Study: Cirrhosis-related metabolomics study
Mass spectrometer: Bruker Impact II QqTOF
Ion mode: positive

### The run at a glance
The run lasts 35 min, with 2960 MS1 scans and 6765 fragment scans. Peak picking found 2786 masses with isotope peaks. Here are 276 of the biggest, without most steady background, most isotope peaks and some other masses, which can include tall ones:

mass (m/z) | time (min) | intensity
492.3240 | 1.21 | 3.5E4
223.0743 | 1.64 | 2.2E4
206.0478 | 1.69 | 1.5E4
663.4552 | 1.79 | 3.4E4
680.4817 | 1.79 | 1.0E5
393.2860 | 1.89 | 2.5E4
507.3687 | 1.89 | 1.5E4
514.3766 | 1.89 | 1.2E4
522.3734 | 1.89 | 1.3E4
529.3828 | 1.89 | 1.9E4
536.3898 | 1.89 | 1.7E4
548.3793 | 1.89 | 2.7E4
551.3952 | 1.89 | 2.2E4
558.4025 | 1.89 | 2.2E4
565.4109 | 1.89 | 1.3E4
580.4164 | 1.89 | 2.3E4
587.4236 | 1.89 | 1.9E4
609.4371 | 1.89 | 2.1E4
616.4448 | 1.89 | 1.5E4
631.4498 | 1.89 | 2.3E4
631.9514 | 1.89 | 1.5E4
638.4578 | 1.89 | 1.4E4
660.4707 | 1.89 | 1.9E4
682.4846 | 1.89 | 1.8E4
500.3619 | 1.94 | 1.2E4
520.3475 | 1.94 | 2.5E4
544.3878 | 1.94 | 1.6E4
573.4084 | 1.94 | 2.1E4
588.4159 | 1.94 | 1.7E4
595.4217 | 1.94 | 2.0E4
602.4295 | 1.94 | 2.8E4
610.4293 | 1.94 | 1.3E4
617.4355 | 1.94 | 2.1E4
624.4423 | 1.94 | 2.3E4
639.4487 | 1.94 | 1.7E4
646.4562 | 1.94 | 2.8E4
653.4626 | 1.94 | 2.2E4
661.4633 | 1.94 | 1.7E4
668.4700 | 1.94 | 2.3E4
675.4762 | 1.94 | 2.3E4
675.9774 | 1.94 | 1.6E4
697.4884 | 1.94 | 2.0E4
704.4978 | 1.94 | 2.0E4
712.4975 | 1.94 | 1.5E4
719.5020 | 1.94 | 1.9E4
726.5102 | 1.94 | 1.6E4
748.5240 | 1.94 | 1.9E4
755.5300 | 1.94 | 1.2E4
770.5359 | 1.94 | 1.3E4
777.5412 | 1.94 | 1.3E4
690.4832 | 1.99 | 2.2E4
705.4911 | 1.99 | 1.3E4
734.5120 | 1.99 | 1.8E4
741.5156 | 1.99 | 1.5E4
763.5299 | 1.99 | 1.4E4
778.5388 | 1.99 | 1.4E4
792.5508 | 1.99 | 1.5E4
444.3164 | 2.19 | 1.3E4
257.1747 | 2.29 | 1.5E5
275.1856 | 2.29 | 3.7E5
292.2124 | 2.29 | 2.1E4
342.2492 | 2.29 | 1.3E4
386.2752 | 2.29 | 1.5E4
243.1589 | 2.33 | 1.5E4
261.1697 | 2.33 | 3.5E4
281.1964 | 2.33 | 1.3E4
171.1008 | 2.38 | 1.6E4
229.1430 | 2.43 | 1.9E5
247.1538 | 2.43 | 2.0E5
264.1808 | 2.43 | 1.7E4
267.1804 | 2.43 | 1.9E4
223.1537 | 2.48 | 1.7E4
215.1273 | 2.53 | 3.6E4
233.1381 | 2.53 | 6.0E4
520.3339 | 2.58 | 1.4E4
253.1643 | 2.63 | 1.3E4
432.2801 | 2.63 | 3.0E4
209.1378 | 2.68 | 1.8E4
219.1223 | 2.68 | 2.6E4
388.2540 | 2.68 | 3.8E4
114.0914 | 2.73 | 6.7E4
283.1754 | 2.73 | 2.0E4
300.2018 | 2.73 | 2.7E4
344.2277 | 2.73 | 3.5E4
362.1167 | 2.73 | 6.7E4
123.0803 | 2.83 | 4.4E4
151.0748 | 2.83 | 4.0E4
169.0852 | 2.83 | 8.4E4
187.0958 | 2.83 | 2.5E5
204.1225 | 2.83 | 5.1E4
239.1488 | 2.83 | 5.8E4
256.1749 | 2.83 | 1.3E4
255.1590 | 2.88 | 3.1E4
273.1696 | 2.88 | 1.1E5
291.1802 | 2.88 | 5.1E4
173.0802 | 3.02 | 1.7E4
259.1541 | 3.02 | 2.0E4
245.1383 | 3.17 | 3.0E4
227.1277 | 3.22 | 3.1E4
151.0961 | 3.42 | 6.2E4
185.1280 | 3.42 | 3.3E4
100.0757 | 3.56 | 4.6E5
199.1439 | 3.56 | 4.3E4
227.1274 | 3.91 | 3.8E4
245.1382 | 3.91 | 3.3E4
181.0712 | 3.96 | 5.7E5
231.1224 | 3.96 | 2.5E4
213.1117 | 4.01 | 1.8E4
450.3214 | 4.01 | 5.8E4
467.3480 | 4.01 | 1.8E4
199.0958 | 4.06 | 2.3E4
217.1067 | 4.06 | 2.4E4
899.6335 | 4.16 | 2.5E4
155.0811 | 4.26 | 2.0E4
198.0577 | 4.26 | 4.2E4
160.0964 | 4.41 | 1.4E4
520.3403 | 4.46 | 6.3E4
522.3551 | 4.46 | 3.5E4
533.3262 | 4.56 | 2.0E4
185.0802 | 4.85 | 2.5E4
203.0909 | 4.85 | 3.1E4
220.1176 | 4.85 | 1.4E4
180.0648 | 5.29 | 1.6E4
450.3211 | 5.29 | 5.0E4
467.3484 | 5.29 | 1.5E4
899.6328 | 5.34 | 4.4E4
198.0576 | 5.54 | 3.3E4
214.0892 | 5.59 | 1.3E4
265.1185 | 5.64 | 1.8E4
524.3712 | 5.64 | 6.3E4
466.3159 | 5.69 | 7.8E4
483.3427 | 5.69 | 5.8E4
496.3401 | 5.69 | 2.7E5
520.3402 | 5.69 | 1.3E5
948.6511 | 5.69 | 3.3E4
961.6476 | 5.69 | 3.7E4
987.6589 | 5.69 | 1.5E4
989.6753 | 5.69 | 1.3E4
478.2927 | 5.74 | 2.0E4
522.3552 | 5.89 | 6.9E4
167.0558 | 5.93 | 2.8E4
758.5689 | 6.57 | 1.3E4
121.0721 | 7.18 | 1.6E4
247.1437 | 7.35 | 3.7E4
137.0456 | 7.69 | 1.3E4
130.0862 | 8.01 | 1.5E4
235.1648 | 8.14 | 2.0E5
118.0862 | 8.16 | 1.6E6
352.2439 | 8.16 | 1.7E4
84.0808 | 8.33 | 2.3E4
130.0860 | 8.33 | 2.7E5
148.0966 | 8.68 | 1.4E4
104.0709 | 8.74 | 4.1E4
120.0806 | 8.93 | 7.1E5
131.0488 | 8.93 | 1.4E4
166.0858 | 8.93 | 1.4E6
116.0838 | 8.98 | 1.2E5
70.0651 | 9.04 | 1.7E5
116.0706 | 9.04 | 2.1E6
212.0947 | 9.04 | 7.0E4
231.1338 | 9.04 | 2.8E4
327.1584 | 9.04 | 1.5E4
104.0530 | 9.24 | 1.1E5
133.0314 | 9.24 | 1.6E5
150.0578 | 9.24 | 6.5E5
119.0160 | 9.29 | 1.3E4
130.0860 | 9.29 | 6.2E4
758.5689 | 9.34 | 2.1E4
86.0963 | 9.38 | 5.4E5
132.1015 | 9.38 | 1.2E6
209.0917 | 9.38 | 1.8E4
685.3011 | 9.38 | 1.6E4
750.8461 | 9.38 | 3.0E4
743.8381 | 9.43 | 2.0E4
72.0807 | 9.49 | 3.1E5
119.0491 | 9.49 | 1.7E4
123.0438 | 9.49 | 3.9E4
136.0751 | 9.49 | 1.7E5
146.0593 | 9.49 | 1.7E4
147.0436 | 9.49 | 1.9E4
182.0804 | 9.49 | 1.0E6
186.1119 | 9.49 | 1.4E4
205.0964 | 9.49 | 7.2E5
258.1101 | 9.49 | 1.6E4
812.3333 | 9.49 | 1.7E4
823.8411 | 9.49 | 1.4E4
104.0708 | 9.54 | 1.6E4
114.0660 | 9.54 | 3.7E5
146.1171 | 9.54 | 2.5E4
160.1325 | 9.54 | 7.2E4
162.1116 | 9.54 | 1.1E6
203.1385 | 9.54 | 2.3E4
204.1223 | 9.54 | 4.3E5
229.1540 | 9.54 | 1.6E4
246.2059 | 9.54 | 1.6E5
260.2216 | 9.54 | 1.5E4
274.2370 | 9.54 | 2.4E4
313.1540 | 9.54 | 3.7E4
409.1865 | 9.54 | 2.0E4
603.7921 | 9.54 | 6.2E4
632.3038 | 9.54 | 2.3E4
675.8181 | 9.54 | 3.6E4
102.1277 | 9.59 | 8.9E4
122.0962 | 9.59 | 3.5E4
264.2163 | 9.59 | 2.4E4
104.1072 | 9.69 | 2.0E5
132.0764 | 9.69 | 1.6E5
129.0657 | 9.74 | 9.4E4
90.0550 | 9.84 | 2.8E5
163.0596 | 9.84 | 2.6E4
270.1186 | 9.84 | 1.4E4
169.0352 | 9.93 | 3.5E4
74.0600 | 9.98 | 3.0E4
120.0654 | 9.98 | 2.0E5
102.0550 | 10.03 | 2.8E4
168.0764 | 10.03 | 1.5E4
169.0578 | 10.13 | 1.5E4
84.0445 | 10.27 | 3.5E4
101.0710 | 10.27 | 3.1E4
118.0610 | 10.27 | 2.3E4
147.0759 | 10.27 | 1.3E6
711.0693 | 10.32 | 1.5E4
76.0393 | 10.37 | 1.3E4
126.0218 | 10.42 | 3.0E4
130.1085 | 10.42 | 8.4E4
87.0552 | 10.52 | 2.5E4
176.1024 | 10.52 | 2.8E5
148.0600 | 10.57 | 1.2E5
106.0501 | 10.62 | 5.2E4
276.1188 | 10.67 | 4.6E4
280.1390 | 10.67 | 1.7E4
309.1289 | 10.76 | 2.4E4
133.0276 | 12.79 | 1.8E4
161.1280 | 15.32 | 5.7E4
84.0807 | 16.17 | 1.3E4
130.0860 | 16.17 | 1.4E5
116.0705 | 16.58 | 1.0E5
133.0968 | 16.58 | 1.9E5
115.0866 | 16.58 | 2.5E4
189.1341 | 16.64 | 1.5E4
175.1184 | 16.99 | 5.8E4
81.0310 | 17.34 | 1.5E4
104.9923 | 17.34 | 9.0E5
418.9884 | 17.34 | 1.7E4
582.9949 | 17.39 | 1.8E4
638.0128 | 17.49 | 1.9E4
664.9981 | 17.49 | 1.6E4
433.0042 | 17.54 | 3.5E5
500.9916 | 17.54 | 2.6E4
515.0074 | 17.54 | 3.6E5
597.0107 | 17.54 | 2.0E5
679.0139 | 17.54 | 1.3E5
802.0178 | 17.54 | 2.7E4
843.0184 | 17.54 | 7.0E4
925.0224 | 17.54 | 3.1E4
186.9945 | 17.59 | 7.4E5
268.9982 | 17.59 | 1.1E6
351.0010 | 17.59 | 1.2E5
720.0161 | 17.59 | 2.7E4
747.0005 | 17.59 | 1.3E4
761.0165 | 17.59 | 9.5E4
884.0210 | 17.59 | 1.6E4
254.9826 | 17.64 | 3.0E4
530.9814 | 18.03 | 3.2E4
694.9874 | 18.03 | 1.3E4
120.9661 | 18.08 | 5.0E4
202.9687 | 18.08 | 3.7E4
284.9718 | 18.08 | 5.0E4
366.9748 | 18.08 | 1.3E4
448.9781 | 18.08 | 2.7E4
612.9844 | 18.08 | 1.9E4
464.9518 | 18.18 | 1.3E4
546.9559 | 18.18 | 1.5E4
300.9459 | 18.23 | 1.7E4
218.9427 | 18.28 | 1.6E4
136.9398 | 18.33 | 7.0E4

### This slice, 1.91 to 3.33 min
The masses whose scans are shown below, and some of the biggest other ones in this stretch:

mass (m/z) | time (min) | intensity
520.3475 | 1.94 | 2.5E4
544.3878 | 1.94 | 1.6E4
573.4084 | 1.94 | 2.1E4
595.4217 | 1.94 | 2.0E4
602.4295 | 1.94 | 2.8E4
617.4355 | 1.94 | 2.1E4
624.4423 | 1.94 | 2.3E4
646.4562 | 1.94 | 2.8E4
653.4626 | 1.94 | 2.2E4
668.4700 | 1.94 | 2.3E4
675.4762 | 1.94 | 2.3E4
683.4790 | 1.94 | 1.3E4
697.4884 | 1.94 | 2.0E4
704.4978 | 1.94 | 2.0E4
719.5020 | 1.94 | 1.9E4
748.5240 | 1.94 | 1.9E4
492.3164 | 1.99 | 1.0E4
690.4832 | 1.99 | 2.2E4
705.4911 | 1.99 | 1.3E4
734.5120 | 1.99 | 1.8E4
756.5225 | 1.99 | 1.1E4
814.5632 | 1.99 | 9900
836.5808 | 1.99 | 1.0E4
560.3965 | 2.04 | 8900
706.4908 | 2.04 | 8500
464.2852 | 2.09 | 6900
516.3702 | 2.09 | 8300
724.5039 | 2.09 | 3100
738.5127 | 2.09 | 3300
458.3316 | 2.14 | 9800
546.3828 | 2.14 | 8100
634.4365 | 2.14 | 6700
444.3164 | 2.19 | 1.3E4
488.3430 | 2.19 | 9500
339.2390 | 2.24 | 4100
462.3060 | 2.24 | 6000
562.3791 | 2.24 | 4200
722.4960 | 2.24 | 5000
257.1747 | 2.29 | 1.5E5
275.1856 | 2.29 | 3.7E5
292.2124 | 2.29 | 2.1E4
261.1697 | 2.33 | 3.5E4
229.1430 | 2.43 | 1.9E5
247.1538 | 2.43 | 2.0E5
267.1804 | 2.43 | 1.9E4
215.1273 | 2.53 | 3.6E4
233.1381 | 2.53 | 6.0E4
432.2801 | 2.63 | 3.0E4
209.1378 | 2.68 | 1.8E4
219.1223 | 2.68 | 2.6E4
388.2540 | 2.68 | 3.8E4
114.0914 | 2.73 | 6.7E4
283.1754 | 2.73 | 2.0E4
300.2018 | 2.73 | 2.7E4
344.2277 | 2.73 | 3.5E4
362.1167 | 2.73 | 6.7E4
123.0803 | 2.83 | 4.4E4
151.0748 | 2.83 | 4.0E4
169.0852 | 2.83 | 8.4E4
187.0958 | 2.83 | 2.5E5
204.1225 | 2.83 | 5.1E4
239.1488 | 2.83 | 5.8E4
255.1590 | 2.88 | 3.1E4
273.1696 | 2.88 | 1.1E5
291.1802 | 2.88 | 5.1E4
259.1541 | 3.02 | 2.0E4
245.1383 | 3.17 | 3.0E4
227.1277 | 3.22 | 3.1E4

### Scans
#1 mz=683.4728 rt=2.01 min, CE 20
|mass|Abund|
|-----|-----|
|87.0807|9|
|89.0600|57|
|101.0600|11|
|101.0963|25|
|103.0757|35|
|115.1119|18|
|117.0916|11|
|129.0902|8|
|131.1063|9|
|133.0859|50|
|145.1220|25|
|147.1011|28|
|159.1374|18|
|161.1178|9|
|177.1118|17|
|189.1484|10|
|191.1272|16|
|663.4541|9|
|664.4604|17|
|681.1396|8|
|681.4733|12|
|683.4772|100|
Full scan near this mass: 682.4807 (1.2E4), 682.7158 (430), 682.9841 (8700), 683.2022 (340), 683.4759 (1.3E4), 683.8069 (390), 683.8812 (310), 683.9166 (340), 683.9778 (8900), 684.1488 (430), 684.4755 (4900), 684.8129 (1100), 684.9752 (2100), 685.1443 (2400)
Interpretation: Ranked ion formulas (unconfirmed): C38H67O10+ 0.69. If right, neutral C38H66O10, [M+H]+. Under C38H67O10+: assigned product ions: 191.1272 C9H19O4+, 189.1484 C10H21O3+, 161.1178 C8H17O3+, 159.1374 C9H19O2+, 147.1011 C7H15O3+, 145.1220 C8H17O2+, 131.1063 C7H15O2+, 129.0902 C7H13O2+, 117.0916 C6H13O2+, 115.1119 C7H15O+, 103.0757 C5H11O2+, 101.0963 C6H13O+, 101.0600 C5H9O2+, 87.0807 C5H11O+. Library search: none. The spectrum may be mixed.

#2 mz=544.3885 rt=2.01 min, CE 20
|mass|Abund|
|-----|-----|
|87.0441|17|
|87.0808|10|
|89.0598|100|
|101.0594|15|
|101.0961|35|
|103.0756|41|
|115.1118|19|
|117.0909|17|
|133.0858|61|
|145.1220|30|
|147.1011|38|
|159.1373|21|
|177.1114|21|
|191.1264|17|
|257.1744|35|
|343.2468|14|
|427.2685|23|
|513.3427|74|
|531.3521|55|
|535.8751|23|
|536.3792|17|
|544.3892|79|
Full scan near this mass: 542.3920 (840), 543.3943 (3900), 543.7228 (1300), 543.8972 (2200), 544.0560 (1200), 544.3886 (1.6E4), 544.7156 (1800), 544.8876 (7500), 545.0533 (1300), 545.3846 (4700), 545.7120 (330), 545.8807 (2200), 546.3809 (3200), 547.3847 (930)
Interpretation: Reads as multiply charged ion. Another ion of the same compound would help confirm this.

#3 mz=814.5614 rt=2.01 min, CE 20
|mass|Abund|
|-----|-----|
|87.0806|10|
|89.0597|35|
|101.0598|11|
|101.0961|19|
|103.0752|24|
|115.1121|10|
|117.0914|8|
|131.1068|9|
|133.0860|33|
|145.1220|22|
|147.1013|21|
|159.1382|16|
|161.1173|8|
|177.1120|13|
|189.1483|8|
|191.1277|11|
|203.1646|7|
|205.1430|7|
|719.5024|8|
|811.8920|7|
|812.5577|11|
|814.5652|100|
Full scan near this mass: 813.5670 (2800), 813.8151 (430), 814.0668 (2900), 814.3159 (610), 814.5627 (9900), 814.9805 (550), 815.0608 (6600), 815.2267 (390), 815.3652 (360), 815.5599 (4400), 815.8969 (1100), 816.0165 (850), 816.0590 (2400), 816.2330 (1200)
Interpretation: Reads as multiply charged ion. Another ion of the same compound would help confirm this. The spectrum may be mixed.

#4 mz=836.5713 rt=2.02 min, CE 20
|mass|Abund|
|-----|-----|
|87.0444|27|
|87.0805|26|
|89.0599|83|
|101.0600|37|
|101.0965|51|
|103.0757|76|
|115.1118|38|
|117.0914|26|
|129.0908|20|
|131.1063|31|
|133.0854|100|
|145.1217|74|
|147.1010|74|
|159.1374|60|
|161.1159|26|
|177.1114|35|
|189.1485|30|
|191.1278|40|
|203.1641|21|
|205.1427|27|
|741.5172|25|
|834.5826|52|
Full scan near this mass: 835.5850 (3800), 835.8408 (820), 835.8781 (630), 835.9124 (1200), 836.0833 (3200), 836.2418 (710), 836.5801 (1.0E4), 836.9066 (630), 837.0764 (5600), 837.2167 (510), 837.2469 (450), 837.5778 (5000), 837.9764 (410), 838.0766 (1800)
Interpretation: Low-mass fragments fit 89.0599 C4H9O2+, 87.0444 C4H7O2+. Possible markers: 89.0599 (polyethylene glycol unit). Formula: undetermined. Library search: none.

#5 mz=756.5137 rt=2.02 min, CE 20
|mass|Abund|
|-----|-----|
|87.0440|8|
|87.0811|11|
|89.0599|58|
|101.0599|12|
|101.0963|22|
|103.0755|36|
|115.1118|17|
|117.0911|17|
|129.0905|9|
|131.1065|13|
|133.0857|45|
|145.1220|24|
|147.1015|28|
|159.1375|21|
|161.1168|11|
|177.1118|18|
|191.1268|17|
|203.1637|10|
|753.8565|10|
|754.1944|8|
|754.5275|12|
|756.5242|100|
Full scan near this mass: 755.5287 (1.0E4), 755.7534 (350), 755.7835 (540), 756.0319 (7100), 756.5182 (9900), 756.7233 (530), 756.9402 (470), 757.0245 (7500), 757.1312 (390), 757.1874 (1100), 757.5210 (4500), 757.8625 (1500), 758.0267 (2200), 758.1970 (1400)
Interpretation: Reads as multiply charged ion. Another ion of the same compound would help confirm this. The spectrum may be mixed.

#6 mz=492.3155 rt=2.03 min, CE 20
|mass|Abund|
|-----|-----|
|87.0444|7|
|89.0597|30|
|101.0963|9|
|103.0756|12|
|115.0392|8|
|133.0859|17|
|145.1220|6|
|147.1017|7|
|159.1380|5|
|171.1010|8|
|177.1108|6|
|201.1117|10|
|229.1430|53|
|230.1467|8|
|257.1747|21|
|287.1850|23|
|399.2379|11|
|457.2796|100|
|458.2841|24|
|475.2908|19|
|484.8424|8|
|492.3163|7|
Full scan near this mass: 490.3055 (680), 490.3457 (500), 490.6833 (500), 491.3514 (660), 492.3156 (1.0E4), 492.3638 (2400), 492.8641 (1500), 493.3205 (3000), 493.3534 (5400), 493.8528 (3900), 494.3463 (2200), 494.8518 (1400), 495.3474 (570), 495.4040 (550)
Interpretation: Neutral losses: NH3 to 475.2908, H2O + NH3 to 457.2796. Ranked ion formulas (unconfirmed): C24H46NO9+ 0.68. If right, neutral C24H42O9, [M+NH4]+. Under C24H46NO9+: fragment formulas: 475.2908 C24H43O9+, 457.2796 C24H41O8+, 399.2379 C21H35O7+, 287.1850 C15H27O5+, 257.1747 C14H25O4+, 229.1430 C12H21O4+, 201.1117 C10H17O4+, 177.1108 C8H17O4+, 171.1010 C9H15O3+, 159.1380 C9H19O2+, 147.1017 C7H15O3+, 145.1220 C8H17O2+, 133.0859 C6H13O3+, 115.0392 C5H7O3+, 103.0756 C5H11O2+, 101.0963 C6H13O+, 89.0597 C4H9O2+, 87.0444 C4H7O2+. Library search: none.

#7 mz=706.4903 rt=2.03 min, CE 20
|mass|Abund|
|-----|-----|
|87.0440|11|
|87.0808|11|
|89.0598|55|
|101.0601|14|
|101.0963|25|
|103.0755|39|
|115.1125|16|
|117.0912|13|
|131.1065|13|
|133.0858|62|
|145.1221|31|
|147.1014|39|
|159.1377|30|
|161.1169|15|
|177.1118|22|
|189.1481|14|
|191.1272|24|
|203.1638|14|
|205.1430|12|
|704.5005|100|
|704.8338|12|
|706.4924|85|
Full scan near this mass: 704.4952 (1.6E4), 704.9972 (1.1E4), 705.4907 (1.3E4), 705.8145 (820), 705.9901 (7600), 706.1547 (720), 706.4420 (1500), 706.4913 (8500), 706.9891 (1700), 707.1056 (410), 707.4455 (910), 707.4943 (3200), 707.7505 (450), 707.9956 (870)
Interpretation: Tentative composition C33H72NO14+. The spectrum may be mixed.
Annotated peaks:
  706.4924 = C33H72NO14+ (precursor)
  205.1430 = C10H21O4+
  203.1638 = C11H23O3+
  191.1272 = C9H19O4+
  189.1481 = C10H21O3+
  177.1118 = C8H17O4+
  161.1169 = C8H17O3+
  159.1377 = C9H19O2+
  147.1014 = C7H15O3+
  145.1221 = C8H17O2+
  133.0858 = C6H13O3+
  131.1065 = C7H15O2+
  117.0912 = C6H13O2+
  115.1125 = C7H15O+
  103.0755 = C5H11O2+
  101.0963 = C6H13O+
  101.0601 = C5H9O2+
  89.0598 = C4H9O2+
  87.0808 = C5H11O+
  87.0440 = C4H7O2+

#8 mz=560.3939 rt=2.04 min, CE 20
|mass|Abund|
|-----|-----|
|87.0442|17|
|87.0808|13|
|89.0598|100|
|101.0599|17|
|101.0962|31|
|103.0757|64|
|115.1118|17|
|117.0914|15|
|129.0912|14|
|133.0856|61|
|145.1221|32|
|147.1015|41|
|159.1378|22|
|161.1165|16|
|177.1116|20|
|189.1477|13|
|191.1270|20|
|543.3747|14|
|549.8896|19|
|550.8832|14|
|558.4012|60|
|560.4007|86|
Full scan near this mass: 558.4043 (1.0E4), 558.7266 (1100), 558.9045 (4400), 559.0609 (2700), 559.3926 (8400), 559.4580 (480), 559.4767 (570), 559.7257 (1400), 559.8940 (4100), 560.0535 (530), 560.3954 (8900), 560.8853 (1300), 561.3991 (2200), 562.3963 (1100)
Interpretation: Ion C26H58NO11+, likely [M+NH4]+ of C26H54O11; structure open. A better scan would help confirm this.
Annotated peaks:
  560.4007 = C26H58NO11+ (precursor)
  543.3747 = C26H55O11+ (loss of NH3)
  191.1270 = C9H19O4+
  189.1477 = C10H21O3+
  177.1116 = C8H17O4+
  161.1165 = C8H17O3+
  159.1378 = C9H19O2+
  147.1015 = C7H15O3+
  145.1221 = C8H17O2+
  133.0856 = C6H13O3+
  129.0912 = C7H13O2+
  117.0914 = C6H13O2+
  115.1118 = C7H15O+
  103.0757 = C5H11O2+
  101.0962 = C6H13O+
  101.0599 = C5H9O2+
  89.0598 = C4H9O2+
  87.0808 = C5H11O+
  87.0442 = C4H7O2+

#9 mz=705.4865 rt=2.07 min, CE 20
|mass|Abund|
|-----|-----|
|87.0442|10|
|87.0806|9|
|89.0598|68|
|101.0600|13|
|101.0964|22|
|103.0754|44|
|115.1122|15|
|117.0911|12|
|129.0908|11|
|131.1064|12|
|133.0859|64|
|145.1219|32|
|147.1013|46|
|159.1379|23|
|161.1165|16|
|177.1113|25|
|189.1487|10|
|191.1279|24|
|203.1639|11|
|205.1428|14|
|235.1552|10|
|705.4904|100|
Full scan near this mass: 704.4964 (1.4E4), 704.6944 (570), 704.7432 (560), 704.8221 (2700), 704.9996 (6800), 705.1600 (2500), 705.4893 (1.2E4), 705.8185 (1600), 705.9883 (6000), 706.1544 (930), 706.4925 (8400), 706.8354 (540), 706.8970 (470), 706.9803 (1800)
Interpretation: Low-mass fragments fit 89.0598 C4H9O2+, 87.0442 C4H7O2+. Possible markers: 89.0598 (polyethylene glycol unit). Ranked ion formulas (unconfirmed): C41H69O9+ 0.10. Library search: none. The spectrum may be mixed.

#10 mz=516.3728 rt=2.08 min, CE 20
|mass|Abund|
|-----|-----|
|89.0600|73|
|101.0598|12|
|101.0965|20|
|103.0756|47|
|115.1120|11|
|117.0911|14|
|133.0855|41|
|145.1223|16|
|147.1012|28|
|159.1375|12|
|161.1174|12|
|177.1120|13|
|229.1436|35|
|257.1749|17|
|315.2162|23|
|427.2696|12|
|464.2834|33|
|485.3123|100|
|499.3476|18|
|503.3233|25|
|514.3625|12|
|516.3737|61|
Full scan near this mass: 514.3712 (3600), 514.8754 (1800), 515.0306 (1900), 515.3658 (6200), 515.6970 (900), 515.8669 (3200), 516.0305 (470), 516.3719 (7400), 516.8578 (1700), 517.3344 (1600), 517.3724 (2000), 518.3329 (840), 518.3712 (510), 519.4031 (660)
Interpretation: Tentative composition C24H54NO10+. The call may need more than this one scan.
Annotated peaks:
  516.3737 = C24H54NO10+ (precursor)
  499.3476 = C24H51O10+ (loss of NH3)
  257.1749 = C14H25O4+
  229.1436 = C12H21O4+
  177.1120 = C8H17O4+
  161.1174 = C8H17O3+
  159.1375 = C9H19O2+
  147.1012 = C7H15O3+
  145.1223 = C8H17O2+
  133.0855 = C6H13O3+
  117.0911 = C6H13O2+
  115.1120 = C7H15O+
  103.0756 = C5H11O2+
  101.0965 = C6H13O+
  101.0598 = C5H9O2+
  89.0600 = C4H9O2+

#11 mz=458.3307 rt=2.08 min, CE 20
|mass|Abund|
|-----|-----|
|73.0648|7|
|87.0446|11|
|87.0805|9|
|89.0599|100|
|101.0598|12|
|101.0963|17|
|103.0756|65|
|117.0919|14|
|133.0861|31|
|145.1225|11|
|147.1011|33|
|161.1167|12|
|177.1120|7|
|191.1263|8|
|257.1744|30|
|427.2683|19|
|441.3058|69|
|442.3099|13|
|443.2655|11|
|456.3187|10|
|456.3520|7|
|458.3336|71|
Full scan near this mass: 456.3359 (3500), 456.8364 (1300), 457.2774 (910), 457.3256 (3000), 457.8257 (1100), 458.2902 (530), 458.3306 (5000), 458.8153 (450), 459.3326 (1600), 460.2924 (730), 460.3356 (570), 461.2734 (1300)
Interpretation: Tentative composition C21H48NO9+.
Possible structures for C21H44O9 [M+NH4]+ (probability):
  CCCCOCCOCCOCCOCCOCCOCCOCCOCCOC (0.18)
  other (0.82)
Annotated peaks:
  458.3336 = C21H48NO9+ (precursor)
  441.3058 = C21H45O9+ (loss of NH3)
  191.1263 = C9H19O4+
  177.1120 = C8H17O4+
  161.1167 = C8H17O3+
  147.1011 = C7H15O3+
  145.1225 = C8H17O2+
  133.0861 = C6H13O3+
  117.0919 = C6H13O2+
  103.0756 = C5H11O2+
  101.0963 = C6H13O+
  101.0598 = C5H9O2+
  89.0599 = C4H9O2+
  87.0805 = C5H11O+
  87.0446 = C4H7O2+
  73.0648 = C4H9O+

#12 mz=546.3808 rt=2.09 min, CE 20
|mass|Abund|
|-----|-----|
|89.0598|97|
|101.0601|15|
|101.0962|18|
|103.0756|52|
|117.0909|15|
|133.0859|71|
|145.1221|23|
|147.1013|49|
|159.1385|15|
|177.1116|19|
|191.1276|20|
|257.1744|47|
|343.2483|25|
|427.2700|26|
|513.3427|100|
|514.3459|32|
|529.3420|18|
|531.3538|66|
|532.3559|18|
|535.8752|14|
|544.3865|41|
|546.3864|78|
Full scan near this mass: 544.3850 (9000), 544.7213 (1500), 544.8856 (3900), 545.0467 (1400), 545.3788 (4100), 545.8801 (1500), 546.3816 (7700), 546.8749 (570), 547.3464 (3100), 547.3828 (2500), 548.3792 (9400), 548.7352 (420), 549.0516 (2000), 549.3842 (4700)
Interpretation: Ion C25H56NO11+, likely [M+NH4]+ of C25H52O11; structure open. A better scan would help confirm this.
Annotated peaks:
  546.3864 = C25H56NO11+ (precursor)
  257.1744 = C14H25O4+
  191.1276 = C9H19O4+
  177.1116 = C8H17O4+
  159.1385 = C9H19O2+
  147.1013 = C7H15O3+
  145.1221 = C8H17O2+
  133.0859 = C6H13O3+
  117.0909 = C6H13O2+
  103.0756 = C5H11O2+
  101.0962 = C6H13O+
  101.0601 = C5H9O2+
  89.0598 = C4H9O2+

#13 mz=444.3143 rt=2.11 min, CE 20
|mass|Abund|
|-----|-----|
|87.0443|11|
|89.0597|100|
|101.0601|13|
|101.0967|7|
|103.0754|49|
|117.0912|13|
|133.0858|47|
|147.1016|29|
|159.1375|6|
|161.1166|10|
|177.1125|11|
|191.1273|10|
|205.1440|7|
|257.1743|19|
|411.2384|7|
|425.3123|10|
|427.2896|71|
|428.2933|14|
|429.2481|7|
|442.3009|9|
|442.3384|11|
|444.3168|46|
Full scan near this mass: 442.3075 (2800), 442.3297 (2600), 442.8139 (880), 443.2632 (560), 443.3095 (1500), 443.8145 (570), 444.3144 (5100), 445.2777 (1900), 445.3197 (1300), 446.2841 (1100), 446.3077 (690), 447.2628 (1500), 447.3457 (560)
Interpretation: Ion C20H46NO9+, likely [M+NH4]+ of C20H42O9; structure open.
Annotated peaks:
  444.3168 = C20H46NO9+ (precursor)
  427.2896 = C20H43O9+ (loss of NH3)
  205.1440 = C10H21O4+
  191.1273 = C9H19O4+
  177.1125 = C8H17O4+
  161.1166 = C8H17O3+
  159.1375 = C9H19O2+
  147.1016 = C7H15O3+
  133.0858 = C6H13O3+
  117.0912 = C6H13O2+
  103.0754 = C5H11O2+
  101.0967 = C6H13O+
  101.0601 = C5H9O2+
  89.0597 = C4H9O2+
  87.0443 = C4H7O2+

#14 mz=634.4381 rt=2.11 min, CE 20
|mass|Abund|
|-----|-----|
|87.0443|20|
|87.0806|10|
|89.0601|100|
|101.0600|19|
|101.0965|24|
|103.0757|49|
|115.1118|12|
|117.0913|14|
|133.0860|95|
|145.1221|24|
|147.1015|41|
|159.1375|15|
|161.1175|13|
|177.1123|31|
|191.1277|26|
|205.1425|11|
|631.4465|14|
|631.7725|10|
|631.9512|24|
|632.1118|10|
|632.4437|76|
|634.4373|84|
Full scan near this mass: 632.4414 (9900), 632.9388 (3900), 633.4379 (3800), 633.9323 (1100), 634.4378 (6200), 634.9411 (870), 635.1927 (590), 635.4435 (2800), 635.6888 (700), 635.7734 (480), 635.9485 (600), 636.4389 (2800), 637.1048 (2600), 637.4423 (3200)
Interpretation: Ion C29H64NO13+, likely [M+NH4]+ of C29H60O13; structure open. Class: Organooxygen compounds. A better scan would help confirm this.
Annotated peaks:
  634.4373 = C29H64NO13+ (precursor)
  205.1425 = C10H21O4+
  191.1277 = C9H19O4+
  177.1123 = C8H17O4+
  161.1175 = C8H17O3+
  159.1375 = C9H19O2+
  147.1015 = C7H15O3+
  145.1221 = C8H17O2+
  133.0860 = C6H13O3+
  117.0913 = C6H13O2+
  115.1118 = C7H15O+
  103.0757 = C5H11O2+
  101.0965 = C6H13O+
  101.0600 = C5H9O2+
  89.0601 = C4H9O2+
  87.0806 = C5H11O+
  87.0443 = C4H7O2+

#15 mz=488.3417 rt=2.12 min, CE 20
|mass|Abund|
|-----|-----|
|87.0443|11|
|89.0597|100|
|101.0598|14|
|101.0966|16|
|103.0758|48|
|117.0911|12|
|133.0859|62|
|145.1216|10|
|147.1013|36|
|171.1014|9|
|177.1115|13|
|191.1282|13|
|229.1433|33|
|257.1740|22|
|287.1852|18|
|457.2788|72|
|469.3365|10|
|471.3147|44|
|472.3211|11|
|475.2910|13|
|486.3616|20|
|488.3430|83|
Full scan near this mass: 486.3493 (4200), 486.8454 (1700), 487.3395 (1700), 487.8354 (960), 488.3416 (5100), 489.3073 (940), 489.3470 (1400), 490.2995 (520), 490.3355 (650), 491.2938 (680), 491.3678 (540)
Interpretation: Tentative composition C22H50NO10+.
Possible structures for C22H46O10 [M+NH4]+ (probability):
  CCCOCCOCCOCCOCCOCCOCCOCCOCCOCCOC (0.26)
  CCCCOCCOCCOCCOCCOCCOCCOCCOCCOCCO (0.10)
  COCCOCCOCCOCCOCCOCCOCCOCCOCCOC(C)C (0.08)
  other (0.56)
Annotated peaks:
  488.3430 = C22H50NO10+ (precursor)
  471.3147 = C22H47O10+ (loss of NH3)
  257.1740 = C14H25O4+
  229.1433 = C12H21O4+
  191.1282 = C9H19O4+
  177.1115 = C8H17O4+
  171.1014 = C9H15O3+
  147.1013 = C7H15O3+
  145.1216 = C8H17O2+
  133.0859 = C6H13O3+
  117.0911 = C6H13O2+
  103.0758 = C5H11O2+
  101.0966 = C6H13O+
  101.0598 = C5H9O2+
  89.0597 = C4H9O2+
  87.0443 = C4H7O2+

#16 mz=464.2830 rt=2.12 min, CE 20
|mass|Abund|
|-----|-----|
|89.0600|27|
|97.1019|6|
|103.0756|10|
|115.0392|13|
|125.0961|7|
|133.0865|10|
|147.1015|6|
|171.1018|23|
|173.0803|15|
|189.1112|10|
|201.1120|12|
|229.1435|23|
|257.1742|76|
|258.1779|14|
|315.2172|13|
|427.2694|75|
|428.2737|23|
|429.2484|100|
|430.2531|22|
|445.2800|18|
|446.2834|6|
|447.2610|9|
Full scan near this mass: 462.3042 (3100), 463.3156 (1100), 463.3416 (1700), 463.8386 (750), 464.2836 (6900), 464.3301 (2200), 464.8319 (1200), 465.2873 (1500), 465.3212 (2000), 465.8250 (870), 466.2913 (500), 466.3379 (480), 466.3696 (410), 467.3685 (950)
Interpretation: Neutral losses: H2O + NH3 to 429.2484. Low-mass fragments fit 97.1019 C7H13+, 89.0600 C4H9O2+. Possible markers: 89.0600 (polyethylene glycol unit). Formula: undetermined. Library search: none.

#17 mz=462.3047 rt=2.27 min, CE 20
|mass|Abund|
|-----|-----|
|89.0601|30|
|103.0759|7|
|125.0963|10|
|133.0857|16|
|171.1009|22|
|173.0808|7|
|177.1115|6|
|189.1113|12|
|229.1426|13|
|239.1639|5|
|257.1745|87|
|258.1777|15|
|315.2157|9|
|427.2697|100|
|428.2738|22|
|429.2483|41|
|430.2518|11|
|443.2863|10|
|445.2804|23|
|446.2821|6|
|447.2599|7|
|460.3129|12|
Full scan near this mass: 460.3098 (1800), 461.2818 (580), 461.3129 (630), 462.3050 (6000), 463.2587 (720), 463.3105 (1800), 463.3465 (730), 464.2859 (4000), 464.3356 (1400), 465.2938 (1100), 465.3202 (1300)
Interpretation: Ion C23H44NO8+, likely [M+NH4]+ of C23H40O8; structure open.
Possible structures for C23H40O8 [M+NH4]+ (probability):
  CC(C)(COC(=O)CCCCCCCC(=O)O)COC(=O)CCCCCCCC(=O)O (in silico) (0.07)
  O=C(O)CCCCCCCC(=O)OCCCCCOC(=O)CCCCCCCC(=O)O (in silico) (0.07)
  other (0.86)
Annotated peaks:
  445.2804 = C23H41O8+ (loss of NH3)
  427.2697 = C23H39O7+ (loss of H2O + NH3)
  315.2157 = C17H31O5+
  257.1745 = C14H25O4+
  239.1639 = C14H23O3+
  229.1426 = C12H21O4+
  189.1113 = C9H17O4+
  177.1115 = C8H17O4+
  173.0808 = C8H13O4+
  171.1009 = C9H15O3+
  133.0857 = C6H13O3+
  125.0963 = C8H13O+
  103.0759 = C5H11O2+
  89.0601 = C4H9O2+

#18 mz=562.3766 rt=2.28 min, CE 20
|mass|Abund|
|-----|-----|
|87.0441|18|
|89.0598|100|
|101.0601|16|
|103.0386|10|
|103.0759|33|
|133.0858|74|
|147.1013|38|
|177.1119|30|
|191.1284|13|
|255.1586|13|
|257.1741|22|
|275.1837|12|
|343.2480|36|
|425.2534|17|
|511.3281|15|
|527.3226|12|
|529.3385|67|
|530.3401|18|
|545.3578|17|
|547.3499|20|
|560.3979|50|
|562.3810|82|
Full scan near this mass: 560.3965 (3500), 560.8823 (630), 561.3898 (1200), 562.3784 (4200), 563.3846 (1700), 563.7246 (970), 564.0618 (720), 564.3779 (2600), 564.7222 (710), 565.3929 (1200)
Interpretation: Ion C25H56NO12+, likely [M+NH4]+ of C25H52O12; structure open. A better scan would help confirm this.
Possible structures for C25H52O12 [M+NH4]+ (probability):
  CC(C)OCCOCCOCCOCCOCCOCCOCCOCCOCCOCCOCCO (0.05)
  CCOCCOCCOCCOCCOCCOCCOCCOCCOCCOCCOCCOC (0.04)
  CC(COCCOCCOCCOCCOCCO)OCC(C)OCC(C)OCCOCCOCCO (in silico) (0.04)
  other (0.87)
Annotated peaks:
  562.3810 = C25H56NO12+ (precursor)
  545.3578 = C25H53O12+ (loss of NH3)
  275.1837 = C14H27O5+
  257.1741 = C14H25O4+
  255.1586 = C14H23O4+
  191.1284 = C9H19O4+
  177.1119 = C8H17O4+
  147.1013 = C7H15O3+
  133.0858 = C6H13O3+
  103.0759 = C5H11O2+
  103.0386 = C4H7O3+
  101.0601 = C5H9O2+
  89.0598 = C4H9O2+
  87.0441 = C4H7O2+

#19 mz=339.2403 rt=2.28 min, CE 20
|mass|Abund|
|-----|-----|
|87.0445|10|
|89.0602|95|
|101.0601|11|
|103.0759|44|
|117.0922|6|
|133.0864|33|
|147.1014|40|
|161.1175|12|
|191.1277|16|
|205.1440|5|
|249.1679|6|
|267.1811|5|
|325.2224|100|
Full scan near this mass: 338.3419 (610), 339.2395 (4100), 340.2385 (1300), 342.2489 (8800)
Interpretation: Ion C16H35O7+, likely [M+H]+ of C16H34O7; structure open. Another ion of the same compound would help confirm this.
Annotated peaks:
  325.2224 = C15H33O7+ (loss of CH2)
  267.1811 = C12H27O6+ (loss of C4H8O)
  249.1679 = C12H25O5+ (loss of C4H10O2)
  205.1440 = C10H21O4+
  191.1277 = C9H19O4+
  161.1175 = C8H17O3+
  147.1014 = C7H15O3+
  133.0864 = C6H13O3+
  117.0922 = C6H13O2+
  103.0759 = C5H11O2+
  101.0601 = C5H9O2+
  89.0602 = C4H9O2+
  87.0445 = C4H7O2+

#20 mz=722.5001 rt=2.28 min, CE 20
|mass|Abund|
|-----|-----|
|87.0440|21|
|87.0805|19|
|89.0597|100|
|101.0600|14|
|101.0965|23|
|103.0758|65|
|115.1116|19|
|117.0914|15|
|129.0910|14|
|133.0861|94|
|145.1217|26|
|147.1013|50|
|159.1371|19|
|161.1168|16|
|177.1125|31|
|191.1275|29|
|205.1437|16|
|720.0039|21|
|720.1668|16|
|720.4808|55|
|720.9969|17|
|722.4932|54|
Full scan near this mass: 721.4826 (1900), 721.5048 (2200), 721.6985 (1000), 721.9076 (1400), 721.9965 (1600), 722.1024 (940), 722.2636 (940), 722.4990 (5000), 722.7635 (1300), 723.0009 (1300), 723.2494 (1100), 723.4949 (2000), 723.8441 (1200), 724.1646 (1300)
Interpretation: Low-mass fragments fit 89.0597 C4H9O2+, 87.0440 C4H7O2+. Possible markers: 89.0597 (polyethylene glycol unit). Formula: undetermined. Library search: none. The spectrum may be mixed.

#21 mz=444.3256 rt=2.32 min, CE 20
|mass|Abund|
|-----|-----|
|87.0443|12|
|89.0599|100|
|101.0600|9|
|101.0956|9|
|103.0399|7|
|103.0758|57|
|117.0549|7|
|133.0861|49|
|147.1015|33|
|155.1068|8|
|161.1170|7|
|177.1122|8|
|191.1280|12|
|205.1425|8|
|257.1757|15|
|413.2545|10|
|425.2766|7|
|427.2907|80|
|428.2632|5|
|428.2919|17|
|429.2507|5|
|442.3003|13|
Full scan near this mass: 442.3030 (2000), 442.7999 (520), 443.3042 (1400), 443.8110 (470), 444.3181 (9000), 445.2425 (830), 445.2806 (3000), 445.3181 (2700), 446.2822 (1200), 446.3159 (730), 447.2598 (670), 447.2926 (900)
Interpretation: Low-mass fragments fit 89.0599 C4H9O2+, 87.0443 C4H7O2+. Possible markers: 89.0599 (polyethylene glycol unit). Formula: undetermined. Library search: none.

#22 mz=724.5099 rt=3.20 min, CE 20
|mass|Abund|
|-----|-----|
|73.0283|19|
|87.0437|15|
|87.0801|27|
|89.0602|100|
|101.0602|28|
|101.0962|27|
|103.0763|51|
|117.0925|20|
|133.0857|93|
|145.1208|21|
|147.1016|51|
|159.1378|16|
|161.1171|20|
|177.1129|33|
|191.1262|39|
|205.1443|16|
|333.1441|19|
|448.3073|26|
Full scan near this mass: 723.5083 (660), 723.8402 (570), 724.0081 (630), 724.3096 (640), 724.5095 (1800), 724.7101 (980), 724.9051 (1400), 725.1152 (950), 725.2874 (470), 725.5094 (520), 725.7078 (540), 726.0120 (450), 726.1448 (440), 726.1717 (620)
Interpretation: Low-mass fragments fit 89.0602 C4H9O2+, 87.0437 C4H7O2+, 73.0283 C3H5O2+. Possible markers: 89.0602 (polyethylene glycol unit). Ranked ion formulas (unconfirmed): C38H75ClNO9+ 0.08. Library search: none. The spectrum may be mixed.

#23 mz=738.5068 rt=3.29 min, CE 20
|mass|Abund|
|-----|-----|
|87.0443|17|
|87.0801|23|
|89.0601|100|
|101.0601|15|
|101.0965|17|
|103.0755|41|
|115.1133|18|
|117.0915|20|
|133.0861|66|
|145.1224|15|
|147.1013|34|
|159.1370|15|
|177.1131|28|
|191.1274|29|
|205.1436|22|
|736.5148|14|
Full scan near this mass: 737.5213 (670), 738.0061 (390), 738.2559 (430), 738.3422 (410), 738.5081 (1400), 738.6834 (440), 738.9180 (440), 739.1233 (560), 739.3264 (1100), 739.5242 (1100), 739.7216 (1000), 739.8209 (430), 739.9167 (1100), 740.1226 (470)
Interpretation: Low-mass fragments fit 89.0601 C4H9O2+, 87.0443 C4H7O2+. Possible markers: 89.0601 (polyethylene glycol unit). Formula: undetermined. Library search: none. The spectrum may be mixed.

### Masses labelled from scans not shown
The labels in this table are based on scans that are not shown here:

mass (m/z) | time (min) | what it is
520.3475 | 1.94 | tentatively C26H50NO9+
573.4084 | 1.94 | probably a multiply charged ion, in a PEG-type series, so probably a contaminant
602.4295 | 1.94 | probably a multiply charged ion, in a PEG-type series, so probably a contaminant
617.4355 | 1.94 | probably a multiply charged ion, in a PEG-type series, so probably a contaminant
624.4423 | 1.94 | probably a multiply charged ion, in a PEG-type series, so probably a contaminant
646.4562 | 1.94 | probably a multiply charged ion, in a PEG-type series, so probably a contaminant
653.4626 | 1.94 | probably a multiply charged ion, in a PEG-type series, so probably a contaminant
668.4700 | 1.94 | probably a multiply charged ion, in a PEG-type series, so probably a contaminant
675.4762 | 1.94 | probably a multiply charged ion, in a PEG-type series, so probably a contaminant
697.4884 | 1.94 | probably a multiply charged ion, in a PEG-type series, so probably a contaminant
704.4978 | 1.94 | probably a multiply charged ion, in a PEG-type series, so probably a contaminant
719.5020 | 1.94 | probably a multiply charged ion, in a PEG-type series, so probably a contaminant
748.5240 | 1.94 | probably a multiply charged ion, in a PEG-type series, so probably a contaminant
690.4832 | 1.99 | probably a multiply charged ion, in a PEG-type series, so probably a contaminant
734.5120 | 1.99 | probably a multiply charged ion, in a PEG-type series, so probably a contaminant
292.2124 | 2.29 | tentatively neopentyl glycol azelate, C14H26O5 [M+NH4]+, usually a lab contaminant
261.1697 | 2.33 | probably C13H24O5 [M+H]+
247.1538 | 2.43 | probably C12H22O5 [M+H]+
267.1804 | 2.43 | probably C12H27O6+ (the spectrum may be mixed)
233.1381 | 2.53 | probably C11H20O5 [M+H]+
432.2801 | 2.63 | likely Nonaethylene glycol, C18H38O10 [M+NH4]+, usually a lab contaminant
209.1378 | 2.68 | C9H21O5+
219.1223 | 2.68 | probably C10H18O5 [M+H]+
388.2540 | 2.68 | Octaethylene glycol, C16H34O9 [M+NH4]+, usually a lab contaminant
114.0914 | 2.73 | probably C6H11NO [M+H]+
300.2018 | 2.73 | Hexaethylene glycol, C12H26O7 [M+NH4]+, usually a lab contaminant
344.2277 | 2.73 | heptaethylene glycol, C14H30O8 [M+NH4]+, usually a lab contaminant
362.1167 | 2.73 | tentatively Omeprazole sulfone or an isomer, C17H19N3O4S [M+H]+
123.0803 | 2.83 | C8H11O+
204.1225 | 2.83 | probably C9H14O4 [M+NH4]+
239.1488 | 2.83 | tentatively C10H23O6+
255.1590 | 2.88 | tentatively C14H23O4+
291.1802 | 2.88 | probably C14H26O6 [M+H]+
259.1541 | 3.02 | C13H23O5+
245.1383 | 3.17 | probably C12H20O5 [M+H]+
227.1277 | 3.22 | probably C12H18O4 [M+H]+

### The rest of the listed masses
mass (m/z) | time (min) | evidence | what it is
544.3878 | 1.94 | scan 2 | probably a multiply charged ion, in a PEG-type series, so probably a contaminant
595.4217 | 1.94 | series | probably an ethoxylated polymer, in a series 44.026 Da apart in neutral mass
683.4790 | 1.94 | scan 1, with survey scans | probably an isotope peak of 682.4846
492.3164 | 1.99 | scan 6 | unlabelled
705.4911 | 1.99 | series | probably an ethoxylated polymer, in a series 44.026 Da apart in neutral mass
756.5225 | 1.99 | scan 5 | probably a multiply charged ion, in a PEG-type series, so probably a contaminant
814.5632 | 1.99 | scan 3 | probably a multiply charged ion, in a PEG-type series, so probably a contaminant
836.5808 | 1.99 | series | probably an ethoxylated polymer, in a series 44.026 Da apart in neutral mass
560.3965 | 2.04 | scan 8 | probably C26H54O11 [M+NH4]+
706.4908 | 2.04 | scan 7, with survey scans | probably an isotope peak of 705.4911, and not the ion that its scan alone suggests
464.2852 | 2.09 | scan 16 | unlabelled
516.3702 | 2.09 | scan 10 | tentatively C24H54NO10+
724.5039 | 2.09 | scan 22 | unlabelled
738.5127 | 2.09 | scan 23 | unlabelled
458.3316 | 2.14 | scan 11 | tentatively C21H48NO9+, in a PEG-type series, so probably a contaminant
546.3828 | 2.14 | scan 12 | probably C25H52O11 [M+NH4]+, in a PEG-type series, so probably a contaminant
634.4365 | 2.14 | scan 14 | probably C29H60O13 [M+NH4]+, in a PEG-type series, so probably a contaminant
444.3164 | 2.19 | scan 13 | probably C20H42O9 [M+NH4]+, in a PEG-type series, so probably a contaminant
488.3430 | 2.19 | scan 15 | tentatively C22H50NO10+, in a PEG-type series, so probably a contaminant
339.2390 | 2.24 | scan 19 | probably C16H34O7 [M+H]+
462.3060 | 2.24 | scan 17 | probably C23H40O8 [M+NH4]+
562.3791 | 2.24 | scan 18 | probably C25H52O12 [M+NH4]+, in a PEG-type series, so probably a contaminant
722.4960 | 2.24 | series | probably an ethoxylated polymer, in a series 44.026 Da apart in neutral mass
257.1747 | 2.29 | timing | probably [M+H-H2O]+ of the molecule that gives 292.2124 (tentatively neopentyl glycol azelate), usually a lab contaminant
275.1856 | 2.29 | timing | probably [M+H]+ of the molecule that gives 292.2124 (tentatively neopentyl glycol azelate), usually a lab contaminant
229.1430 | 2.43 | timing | probably [M+H-H2O]+ of the molecule that gives 247.1538 (C12H22O5)
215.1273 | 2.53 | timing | probably [M+H-H2O]+ of the molecule that gives 233.1381 (C11H20O5)
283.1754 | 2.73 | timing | probably [M+H]+ of the molecule that gives 300.2018 (Hexaethylene glycol), usually a lab contaminant
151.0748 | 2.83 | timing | probably [M+H-2H2O]+ of the molecule that gives 204.1225 (C9H14O4)
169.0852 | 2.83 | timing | probably [M+H-H2O]+ of the molecule that gives 204.1225 (C9H14O4)
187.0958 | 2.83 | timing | probably [M+H]+ of the molecule that gives 204.1225 (C9H14O4)
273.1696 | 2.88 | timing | probably [M+H-H2O]+ of the molecule that gives 291.1802 (C14H26O6)

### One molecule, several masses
- At 2.29 min, 3 masses probably come from one molecule, tentatively neopentyl glycol azelate (C14H26O5), usually a lab contaminant: 292.2124 [M+NH4]+, 275.1856 [M+H]+ and 257.1747 [M+H-H2O]+.
- At 2.43 min, 2 masses probably come from one molecule, C12H22O5: 247.1538 [M+H]+ and 229.1430 [M+H-H2O]+.
- At 2.53 min, 2 masses probably come from one molecule, C11H20O5: 233.1381 [M+H]+ and 215.1273 [M+H-H2O]+.
- At 2.73 min, 2 masses probably come from one molecule, Hexaethylene glycol (C12H26O7), usually a lab contaminant: 300.2018 [M+NH4]+ and 283.1754 [M+H]+.
- At 2.83 min, 4 masses probably come from one molecule, C9H14O4: 204.1225 [M+NH4]+, 187.0958 [M+H]+, 169.0852 [M+H-H2O]+ and 151.0748 [M+H-2H2O]+.
- At 2.88 min, 2 masses probably come from one molecule, C14H26O6: 291.1802 [M+H]+ and 273.1696 [M+H-H2O]+.